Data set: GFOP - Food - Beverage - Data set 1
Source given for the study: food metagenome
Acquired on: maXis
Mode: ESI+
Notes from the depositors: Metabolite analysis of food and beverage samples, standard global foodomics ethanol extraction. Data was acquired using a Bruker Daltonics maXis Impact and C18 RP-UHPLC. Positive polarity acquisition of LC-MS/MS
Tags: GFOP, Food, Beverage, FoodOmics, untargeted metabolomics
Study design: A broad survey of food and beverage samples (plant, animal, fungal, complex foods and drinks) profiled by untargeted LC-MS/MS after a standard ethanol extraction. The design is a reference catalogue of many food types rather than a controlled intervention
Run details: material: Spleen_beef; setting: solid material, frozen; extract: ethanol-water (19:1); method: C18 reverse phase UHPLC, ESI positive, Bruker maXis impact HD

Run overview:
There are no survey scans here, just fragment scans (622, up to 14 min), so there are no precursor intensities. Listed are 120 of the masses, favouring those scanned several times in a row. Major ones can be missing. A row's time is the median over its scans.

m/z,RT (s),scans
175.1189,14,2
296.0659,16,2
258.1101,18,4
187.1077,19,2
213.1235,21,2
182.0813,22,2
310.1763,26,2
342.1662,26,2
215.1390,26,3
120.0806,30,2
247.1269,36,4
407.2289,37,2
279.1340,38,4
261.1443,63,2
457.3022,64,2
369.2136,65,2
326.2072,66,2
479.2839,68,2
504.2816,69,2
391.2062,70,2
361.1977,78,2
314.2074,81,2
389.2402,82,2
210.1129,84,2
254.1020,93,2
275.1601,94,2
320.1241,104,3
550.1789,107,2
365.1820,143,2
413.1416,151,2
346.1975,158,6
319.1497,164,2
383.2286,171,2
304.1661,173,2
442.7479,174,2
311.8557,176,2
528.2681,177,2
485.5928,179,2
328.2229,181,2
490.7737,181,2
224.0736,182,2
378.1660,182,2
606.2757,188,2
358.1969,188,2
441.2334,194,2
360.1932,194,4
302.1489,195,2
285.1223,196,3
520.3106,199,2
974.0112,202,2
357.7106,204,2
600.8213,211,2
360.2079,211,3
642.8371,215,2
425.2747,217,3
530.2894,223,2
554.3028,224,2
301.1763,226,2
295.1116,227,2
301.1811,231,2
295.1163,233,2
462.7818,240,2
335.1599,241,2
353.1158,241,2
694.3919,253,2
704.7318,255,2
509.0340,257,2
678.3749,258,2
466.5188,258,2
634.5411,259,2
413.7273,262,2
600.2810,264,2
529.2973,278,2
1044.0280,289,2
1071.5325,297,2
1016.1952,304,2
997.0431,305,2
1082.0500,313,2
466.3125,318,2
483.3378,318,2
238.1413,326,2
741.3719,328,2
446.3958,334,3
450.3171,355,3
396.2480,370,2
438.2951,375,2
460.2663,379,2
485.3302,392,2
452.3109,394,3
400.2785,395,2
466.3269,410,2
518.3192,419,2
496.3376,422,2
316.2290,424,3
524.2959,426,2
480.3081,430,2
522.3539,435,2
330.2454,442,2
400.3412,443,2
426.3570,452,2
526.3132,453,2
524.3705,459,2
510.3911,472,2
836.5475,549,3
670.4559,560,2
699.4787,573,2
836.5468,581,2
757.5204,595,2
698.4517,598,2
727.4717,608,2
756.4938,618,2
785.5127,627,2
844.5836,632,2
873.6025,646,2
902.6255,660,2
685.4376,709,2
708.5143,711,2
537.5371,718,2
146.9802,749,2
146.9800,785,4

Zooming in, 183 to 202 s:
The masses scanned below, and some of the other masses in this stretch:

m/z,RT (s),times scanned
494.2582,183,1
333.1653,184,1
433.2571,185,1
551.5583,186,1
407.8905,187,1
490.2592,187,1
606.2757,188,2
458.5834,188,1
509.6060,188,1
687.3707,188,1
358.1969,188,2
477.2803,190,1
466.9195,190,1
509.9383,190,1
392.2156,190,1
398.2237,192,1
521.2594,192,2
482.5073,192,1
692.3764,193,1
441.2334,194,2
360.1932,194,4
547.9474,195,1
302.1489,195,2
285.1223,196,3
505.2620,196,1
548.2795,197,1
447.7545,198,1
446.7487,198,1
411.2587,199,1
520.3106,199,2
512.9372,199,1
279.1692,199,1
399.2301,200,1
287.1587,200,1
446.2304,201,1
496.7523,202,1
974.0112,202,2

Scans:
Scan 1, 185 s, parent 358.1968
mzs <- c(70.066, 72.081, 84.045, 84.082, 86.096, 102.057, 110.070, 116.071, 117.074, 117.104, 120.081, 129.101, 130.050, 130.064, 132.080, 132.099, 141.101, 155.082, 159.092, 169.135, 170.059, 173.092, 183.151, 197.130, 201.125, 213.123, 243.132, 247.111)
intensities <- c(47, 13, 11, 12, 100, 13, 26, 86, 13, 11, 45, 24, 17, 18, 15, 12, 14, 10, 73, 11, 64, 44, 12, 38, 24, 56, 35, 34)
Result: Likely formula C16H27N3O6 ([M+H]+, ion C16H28N3O6+).
Peak assignments:
  m/z 70.066 C4H8N+
  m/z 72.081 C4H10N+
  m/z 84.045 C4H6NO+
  m/z 84.082 C5H10N+
  m/z 86.096 C5H12N+
  m/z 110.070 C5H8N3+
  m/z 116.071 C5H10NO2+
  m/z 120.081 C8H10N+
  m/z 129.101 C6H13N2O+
  m/z 130.050 C5H8NO3+
  m/z 130.064 C9H8N+
  m/z 132.080 C9H10N+
  m/z 141.101 C7H13N2O+
  m/z 155.082 C7H11N2O2+
  m/z 159.092 C10H11N2+
  m/z 169.135 C9H17N2O+
  m/z 170.059 C11H8NO+
  m/z 173.092 C7H13N2O3+
  m/z 183.151 C10H19N2O+
  m/z 197.130 C10H17N2O2+
  m/z 201.125 C14H17O+
  m/z 213.123 C10H17N2O3+
  m/z 243.132 C11H19N2O4+

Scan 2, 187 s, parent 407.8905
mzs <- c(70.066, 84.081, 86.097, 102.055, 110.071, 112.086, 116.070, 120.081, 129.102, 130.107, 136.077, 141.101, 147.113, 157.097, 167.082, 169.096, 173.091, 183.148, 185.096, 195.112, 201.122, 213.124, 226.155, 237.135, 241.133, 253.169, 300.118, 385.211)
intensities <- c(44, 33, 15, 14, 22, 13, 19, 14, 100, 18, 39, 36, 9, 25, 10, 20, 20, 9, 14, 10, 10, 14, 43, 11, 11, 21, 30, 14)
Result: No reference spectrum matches. No formula scored well. Low-mass fragments fit 120.081 C8H10N+, 116.070 C5H10NO2+, 102.055 C4H8NO2+, 86.097 C5H12N+, 84.081 C5H10N+, 70.066 C4H8N+.

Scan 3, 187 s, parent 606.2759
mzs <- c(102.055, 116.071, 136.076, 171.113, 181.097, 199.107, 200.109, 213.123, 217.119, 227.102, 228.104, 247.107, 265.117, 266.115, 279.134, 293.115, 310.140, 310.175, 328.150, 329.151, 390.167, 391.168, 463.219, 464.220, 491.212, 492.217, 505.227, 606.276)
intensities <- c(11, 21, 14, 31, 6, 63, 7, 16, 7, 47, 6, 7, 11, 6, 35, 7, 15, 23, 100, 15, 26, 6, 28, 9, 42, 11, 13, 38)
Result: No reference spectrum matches. No formula scored well. Low-mass fragments fit 116.071 C5H10NO2+, 102.055 C4H8NO2+.

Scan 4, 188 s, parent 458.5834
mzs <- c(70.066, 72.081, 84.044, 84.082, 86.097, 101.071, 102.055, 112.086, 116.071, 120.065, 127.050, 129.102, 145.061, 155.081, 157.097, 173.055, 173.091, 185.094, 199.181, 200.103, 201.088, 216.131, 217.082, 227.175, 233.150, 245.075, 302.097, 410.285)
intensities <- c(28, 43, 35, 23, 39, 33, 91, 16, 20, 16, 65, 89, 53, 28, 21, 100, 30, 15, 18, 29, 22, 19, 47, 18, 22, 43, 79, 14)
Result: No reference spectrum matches. No formula scored well. Low-mass fragments fit 120.065 C4H10NO3+, 116.071 C5H10NO2+, 102.055 C4H8NO2+, 101.071 C4H9N2O+, 86.097 C5H12N+, 84.044 C4H6NO+, 72.081 C4H10N+, 70.066 C4H8N+.

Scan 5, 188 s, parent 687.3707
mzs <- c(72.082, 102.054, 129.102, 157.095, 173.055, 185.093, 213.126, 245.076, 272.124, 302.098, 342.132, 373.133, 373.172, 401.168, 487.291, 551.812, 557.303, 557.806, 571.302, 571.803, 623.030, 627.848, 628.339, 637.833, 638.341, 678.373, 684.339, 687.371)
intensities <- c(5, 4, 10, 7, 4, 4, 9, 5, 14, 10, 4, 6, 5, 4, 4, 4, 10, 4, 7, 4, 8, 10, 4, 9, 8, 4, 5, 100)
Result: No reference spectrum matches. No formula scored well. Low-mass fragments fit 102.054 C4H8NO2+, 72.082 C4H10N+.

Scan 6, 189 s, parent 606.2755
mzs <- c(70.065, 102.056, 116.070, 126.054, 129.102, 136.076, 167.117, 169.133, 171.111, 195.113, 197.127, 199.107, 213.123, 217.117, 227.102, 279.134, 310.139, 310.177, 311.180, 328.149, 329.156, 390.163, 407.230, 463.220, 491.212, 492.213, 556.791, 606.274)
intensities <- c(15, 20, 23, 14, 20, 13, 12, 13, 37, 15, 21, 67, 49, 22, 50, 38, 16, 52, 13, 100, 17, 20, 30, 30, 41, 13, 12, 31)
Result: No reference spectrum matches. No formula scored well. Low-mass fragments fit 116.070 C5H10NO2+, 102.056 C4H8NO2+, 70.065 C4H8N+.

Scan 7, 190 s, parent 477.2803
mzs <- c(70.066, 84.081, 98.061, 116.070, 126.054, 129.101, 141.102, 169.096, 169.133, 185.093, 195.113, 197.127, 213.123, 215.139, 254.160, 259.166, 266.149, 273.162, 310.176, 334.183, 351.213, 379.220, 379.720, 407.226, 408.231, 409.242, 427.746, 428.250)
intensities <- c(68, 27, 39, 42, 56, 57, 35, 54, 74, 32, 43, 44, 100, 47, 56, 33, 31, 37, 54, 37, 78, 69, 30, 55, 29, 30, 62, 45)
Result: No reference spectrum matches. Ranked ion formulas (unconfirmed): C22H41N2O9+ 0.10. Low-mass fragments fit 116.070 C5H10NO2+, 84.081 C5H10N+, 70.066 C4H8N+.

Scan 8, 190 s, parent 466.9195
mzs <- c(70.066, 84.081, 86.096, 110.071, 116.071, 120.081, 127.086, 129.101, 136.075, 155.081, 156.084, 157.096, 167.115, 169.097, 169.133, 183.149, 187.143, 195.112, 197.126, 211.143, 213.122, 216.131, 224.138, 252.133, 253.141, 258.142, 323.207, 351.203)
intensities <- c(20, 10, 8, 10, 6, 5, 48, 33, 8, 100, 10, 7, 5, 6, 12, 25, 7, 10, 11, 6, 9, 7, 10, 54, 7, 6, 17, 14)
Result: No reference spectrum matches. No formula scored well. Low-mass fragments fit 120.081 C8H10N+, 116.071 C5H10NO2+, 86.096 C5H12N+, 84.081 C5H10N+, 70.066 C4H8N+.

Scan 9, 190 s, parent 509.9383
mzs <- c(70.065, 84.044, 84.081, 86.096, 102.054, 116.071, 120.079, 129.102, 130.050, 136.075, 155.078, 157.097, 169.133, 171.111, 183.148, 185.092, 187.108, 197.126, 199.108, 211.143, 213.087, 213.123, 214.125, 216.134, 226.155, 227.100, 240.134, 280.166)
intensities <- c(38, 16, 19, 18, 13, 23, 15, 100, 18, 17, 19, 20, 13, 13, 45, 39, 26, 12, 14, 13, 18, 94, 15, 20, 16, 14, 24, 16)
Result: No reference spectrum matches. No formula scored well. Low-mass fragments fit 116.071 C5H10NO2+, 102.054 C4H8NO2+, 86.096 C5H12N+, 84.081 C5H10N+, 84.044 C4H6NO+, 70.065 C4H8N+.

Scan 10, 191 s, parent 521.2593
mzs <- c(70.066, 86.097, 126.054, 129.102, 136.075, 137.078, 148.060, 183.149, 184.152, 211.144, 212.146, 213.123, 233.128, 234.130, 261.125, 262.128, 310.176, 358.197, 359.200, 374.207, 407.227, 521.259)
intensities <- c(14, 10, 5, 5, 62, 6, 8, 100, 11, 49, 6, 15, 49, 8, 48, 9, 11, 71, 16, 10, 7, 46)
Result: Likely formula C25H36N4O8 ([M+H]+, ion C25H37N4O8+).
Peak assignments:
  m/z 70.066 C4H8N+
  m/z 86.097 C5H12N+
  m/z 126.054 C6H8NO2+
  m/z 129.102 C6H13N2O+
  m/z 136.075 C8H10NO+
  m/z 148.060 C5H10NO4+
  m/z 183.149 C10H19N2O+
  m/z 211.144 C11H19N2O2+
  m/z 213.123 C10H17N2O3+
  m/z 233.128 C13H17N2O2+
  m/z 310.176 C15H24N3O4+
  m/z 358.197 C16H28N3O6+
  m/z 374.207 C20H28N3O4+
  m/z 407.227 C20H31N4O5+
  m/z 521.259 C25H37N4O8+ precursor
Candidates for C25H36N4O8 [M+H]+, with the chance of each:
  0.11 CC(C)CC(NC(=O)C1CCCN1C(=O)C(N)Cc1ccc(O)cc1)C(=O)NC(CCC(=O)O)C(=O)O (in silico)
  0.08 CCC(C)C(NC(=O)C1CCCN1C(=O)C(N)Cc1ccc(O)cc1)C(=O)NC(CCC(=O)O)C(=O)O (in silico)
  0.81 not listed

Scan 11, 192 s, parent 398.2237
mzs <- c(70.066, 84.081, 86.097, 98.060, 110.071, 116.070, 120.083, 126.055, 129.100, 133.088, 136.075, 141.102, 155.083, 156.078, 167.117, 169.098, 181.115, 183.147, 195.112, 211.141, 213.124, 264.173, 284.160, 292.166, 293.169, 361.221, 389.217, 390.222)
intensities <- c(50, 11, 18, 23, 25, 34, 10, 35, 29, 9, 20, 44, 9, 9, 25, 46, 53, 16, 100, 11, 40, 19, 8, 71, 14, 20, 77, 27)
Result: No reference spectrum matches. No formula scored well. Low-mass fragments fit 116.070 C5H10NO2+, 86.097 C5H12N+, 84.081 C5H10N+, 70.066 C4H8N+.

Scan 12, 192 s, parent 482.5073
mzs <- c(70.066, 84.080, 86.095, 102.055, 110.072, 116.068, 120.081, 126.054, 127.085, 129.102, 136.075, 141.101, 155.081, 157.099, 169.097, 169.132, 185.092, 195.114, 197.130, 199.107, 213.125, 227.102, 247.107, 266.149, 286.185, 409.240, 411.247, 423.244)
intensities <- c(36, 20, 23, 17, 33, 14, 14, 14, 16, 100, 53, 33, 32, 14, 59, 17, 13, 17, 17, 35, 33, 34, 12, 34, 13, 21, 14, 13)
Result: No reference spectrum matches. No formula scored well. Low-mass fragments fit 120.081 C8H10N+, 102.055 C4H8NO2+, 86.095 C5H12N+, 84.080 C5H10N+, 70.066 C4H8N+.

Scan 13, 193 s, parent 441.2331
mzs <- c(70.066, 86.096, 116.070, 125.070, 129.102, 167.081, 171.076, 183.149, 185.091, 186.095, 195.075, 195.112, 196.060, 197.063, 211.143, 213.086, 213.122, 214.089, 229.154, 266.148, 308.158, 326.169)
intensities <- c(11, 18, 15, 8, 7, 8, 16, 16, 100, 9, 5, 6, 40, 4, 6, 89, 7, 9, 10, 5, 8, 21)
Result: Likely formula C20H32N4O7 ([M+H]+, ion C20H33N4O7+). Likely class: Polypeptides.
Peak assignments:
  m/z 70.066 C4H8N+
  m/z 86.096 C5H12N+
  m/z 116.070 C5H10NO2+
  m/z 125.070 C6H9N2O+
  m/z 129.102 C6H13N2O+
  m/z 167.081 C8H11N2O2+
  m/z 171.076 C7H11N2O3+
  m/z 183.149 C10H19N2O+
  m/z 185.091 C8H13N2O3+
  m/z 195.075 C9H11N2O3+
  m/z 195.112 C10H15N2O2+
  m/z 196.060 C9H10NO4+
  m/z 211.143 C11H19N2O2+
  m/z 213.086 C9H13N2O4+
  m/z 213.122 C10H17N2O3+
  m/z 229.154 C11H21N2O3+
  m/z 266.148 C13H20N3O3+
  m/z 308.158 C15H22N3O4+
  m/z 326.169 C15H24N3O5+
Candidates for C20H32N4O7 [M+H]+, with the chance of each:
  0.08 CC(C)CC(NC(=O)C1CCCN1C(=O)C(N)CC(=O)O)C(=O)N1CCCC1C(=O)O (in silico)
  0.07 CCC(C)C(NC(=O)C1CCCN1C(=O)C(N)CC(=O)O)C(=O)N1CCCC1C(=O)O (in silico)
  0.85 not listed

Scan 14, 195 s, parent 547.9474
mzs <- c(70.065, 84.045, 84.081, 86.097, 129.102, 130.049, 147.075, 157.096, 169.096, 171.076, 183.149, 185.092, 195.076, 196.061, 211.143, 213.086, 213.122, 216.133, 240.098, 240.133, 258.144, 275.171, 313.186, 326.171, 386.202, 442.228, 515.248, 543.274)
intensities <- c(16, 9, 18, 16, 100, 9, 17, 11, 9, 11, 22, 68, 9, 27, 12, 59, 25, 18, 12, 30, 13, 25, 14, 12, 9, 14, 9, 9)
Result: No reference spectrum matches. No formula scored well. Low-mass fragments fit 147.075 C5H11N2O3+, 86.097 C5H12N+, 84.081 C5H10N+, 84.045 C4H6NO+, 70.065 C4H8N+.

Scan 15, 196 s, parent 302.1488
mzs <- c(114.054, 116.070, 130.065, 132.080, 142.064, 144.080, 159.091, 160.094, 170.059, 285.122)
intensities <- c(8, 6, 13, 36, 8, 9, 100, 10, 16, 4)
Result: Level 3: C16H19N3O3 | [M+H]+ | trp-pro or isomer | NC(Cc1c[nH]c2ccccc12)C(=O)N1CCCC1C(=O)O.
Peak assignments:
  m/z 132.080 C9H10N+
  m/z 144.080 C10H10N+
  m/z 159.091 C10H11N2+
  m/z 170.059 C11H8NO+
  m/z 285.122 C16H17N2O3+ loss of NH3

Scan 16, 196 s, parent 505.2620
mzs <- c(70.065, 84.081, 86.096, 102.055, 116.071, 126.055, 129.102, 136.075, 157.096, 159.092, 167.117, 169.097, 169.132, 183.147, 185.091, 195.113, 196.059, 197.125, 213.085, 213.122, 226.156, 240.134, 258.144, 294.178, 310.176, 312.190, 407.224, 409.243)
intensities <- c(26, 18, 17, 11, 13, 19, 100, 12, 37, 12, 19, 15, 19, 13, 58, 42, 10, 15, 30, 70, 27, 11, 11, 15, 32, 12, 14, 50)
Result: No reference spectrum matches. No formula scored well. Low-mass fragments fit 116.071 C5H10NO2+, 102.055 C4H8NO2+, 86.096 C5H12N+, 84.081 C5H10N+, 70.065 C4H8N+.

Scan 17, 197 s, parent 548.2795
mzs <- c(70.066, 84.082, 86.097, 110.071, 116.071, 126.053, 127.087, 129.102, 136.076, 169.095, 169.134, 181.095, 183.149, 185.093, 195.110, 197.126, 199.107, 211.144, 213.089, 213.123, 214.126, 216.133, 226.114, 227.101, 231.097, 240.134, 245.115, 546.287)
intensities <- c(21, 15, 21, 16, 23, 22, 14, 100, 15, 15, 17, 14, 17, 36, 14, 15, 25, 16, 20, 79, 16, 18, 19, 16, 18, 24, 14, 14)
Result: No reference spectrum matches. No formula scored well. Low-mass fragments fit 116.071 C5H10NO2+, 86.097 C5H12N+, 84.082 C5H10N+, 70.066 C4H8N+.

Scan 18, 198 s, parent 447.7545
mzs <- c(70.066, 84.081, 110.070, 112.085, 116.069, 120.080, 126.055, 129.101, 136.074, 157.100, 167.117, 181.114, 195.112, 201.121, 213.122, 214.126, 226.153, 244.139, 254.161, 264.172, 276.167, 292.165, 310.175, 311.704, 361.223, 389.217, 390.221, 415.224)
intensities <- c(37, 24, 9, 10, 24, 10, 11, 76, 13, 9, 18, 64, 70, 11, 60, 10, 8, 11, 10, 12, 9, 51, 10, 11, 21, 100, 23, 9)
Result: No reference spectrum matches. No formula scored well. Low-mass fragments fit 116.069 C5H10NO2+, 84.081 C5H10N+, 70.066 C4H8N+.

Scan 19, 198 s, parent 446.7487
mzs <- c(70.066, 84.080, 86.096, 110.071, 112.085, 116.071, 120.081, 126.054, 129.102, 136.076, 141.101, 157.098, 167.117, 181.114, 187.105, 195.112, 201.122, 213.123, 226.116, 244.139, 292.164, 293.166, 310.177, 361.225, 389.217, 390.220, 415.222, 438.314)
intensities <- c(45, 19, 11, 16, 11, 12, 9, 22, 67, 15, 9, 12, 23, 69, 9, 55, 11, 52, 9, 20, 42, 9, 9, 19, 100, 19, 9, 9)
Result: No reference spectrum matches. No formula scored well. Low-mass fragments fit 120.081 C8H10N+, 116.071 C5H10NO2+, 86.096 C5H12N+, 84.080 C5H10N+, 70.066 C4H8N+.

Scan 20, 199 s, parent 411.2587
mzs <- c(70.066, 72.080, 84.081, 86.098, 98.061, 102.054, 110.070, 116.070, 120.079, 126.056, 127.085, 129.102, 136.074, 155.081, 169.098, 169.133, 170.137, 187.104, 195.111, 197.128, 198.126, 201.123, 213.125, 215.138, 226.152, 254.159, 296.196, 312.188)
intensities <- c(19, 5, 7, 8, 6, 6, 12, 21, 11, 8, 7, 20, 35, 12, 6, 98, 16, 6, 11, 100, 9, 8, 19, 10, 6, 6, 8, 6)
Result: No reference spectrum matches. No formula scored well. Low-mass fragments fit 116.070 C5H10NO2+, 102.054 C4H8NO2+, 86.098 C5H12N+, 84.081 C5H10N+, 72.080 C4H10N+, 70.066 C4H8N+.

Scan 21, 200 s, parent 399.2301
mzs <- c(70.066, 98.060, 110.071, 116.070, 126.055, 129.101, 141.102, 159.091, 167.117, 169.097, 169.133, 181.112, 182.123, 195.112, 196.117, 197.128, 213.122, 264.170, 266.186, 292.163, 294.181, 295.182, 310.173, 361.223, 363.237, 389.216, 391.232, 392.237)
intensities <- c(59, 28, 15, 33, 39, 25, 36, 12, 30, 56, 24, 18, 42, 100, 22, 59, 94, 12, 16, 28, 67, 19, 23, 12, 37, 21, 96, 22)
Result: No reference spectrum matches. No formula scored well. Low-mass fragments fit 116.070 C5H10NO2+, 70.066 C4H8N+.

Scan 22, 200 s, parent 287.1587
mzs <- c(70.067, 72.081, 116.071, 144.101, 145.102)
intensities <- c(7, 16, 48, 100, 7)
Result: Level 3: related to the [M+H]+ ion of Leucylproline, CC(C)CC(N)C(=O)N1CCCC1C(=O)O, with +C2H2O2 (+58.0055 Da). So [M+H]+ of C13H22N2O5.
Peak assignments:
  m/z 70.067 C4H8N+
  m/z 72.081 C4H10N+
  m/z 116.071 C5H10NO2+
  m/z 144.101 C7H14NO2+

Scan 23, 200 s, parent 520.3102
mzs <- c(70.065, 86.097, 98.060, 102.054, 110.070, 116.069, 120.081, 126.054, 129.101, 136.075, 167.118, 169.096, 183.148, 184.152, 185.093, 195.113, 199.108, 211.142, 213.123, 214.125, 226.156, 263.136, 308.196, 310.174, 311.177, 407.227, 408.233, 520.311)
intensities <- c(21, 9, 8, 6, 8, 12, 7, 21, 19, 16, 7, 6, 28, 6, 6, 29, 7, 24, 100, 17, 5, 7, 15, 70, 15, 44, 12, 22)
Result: Likely formula C26H41N5O6 ([M+H]+, ion C26H42N5O6+).
Peak assignments:
  m/z 70.065 C4H8N+
  m/z 86.097 C5H12N+
  m/z 98.060 C5H8NO+
  m/z 102.054 C4H8NO2+
  m/z 110.070 C5H8N3+
  m/z 120.081 C8H10N+
  m/z 126.054 C6H8NO2+
  m/z 136.075 C8H10NO+
  m/z 167.118 C9H15N2O+
  m/z 169.096 C8H13N2O2+
  m/z 183.148 C10H19N2O+
  m/z 185.093 C8H13N2O3+
  m/z 195.113 C10H15N2O2+
  m/z 199.108 C9H15N2O3+
  m/z 213.123 C10H17N2O3+
  m/z 263.136 C9H19N4O5+
  m/z 308.196 C16H26N3O3+
  m/z 407.227 C20H31N4O5+
  m/z 520.311 C26H42N5O6+ precursor
Candidates for C26H41N5O6 [M+H]+, with the chance of each:
  0.12 CCC(C)C(N)C(=O)N1CCCC1C(=O)N1CCCC1C(=O)N1CCCC1C(=O)N1CCCC1C(=O)O (in silico)
  0.08 CC(C)CC(N)C(=O)N1CCCC1C(=O)N1CCCC1C(=O)N1CCCC1C(=O)N1CCCC1C(=O)O (in silico)
  0.80 not listed

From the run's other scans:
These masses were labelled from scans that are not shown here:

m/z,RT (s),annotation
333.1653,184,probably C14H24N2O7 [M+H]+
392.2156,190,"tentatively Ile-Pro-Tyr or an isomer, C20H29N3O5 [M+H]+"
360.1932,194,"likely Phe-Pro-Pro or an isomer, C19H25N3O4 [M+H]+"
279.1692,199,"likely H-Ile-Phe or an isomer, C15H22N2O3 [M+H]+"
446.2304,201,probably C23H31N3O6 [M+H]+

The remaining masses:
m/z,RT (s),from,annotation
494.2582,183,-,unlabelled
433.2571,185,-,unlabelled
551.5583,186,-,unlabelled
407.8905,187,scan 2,unlabelled
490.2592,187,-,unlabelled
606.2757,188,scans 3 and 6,unlabelled
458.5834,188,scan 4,unlabelled
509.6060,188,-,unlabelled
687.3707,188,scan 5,unlabelled
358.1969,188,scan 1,probably C16H27N3O6 [M+H]+
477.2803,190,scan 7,unlabelled
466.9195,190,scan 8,unlabelled
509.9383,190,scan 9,unlabelled
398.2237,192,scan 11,unlabelled
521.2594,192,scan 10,probably C25H36N4O8 [M+H]+
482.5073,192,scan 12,unlabelled
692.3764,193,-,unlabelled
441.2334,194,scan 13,probably C20H32N4O7 [M+H]+
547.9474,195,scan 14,unlabelled
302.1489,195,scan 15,"tentatively trp-pro or an isomer, C16H19N3O3 [M+H]+"
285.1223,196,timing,probably [M+H-NH3]+ of the molecule that gives 302.1489 (tentatively trp-pro or an isomer)
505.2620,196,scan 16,unlabelled
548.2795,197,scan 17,unlabelled
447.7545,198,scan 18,unlabelled
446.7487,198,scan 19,unlabelled
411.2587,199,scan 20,unlabelled
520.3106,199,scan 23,probably C26H41N5O6 [M+H]+
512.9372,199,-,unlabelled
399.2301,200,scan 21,unlabelled
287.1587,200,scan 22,probably C13H22N2O5 [M+H]+
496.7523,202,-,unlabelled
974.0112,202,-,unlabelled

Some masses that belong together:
- At 195 s, 2 masses probably come from one molecule, tentatively trp-pro or an isomer (C16H19N3O3): 302.1489 [M+H]+ and 285.1223 [M+H-NH3]+.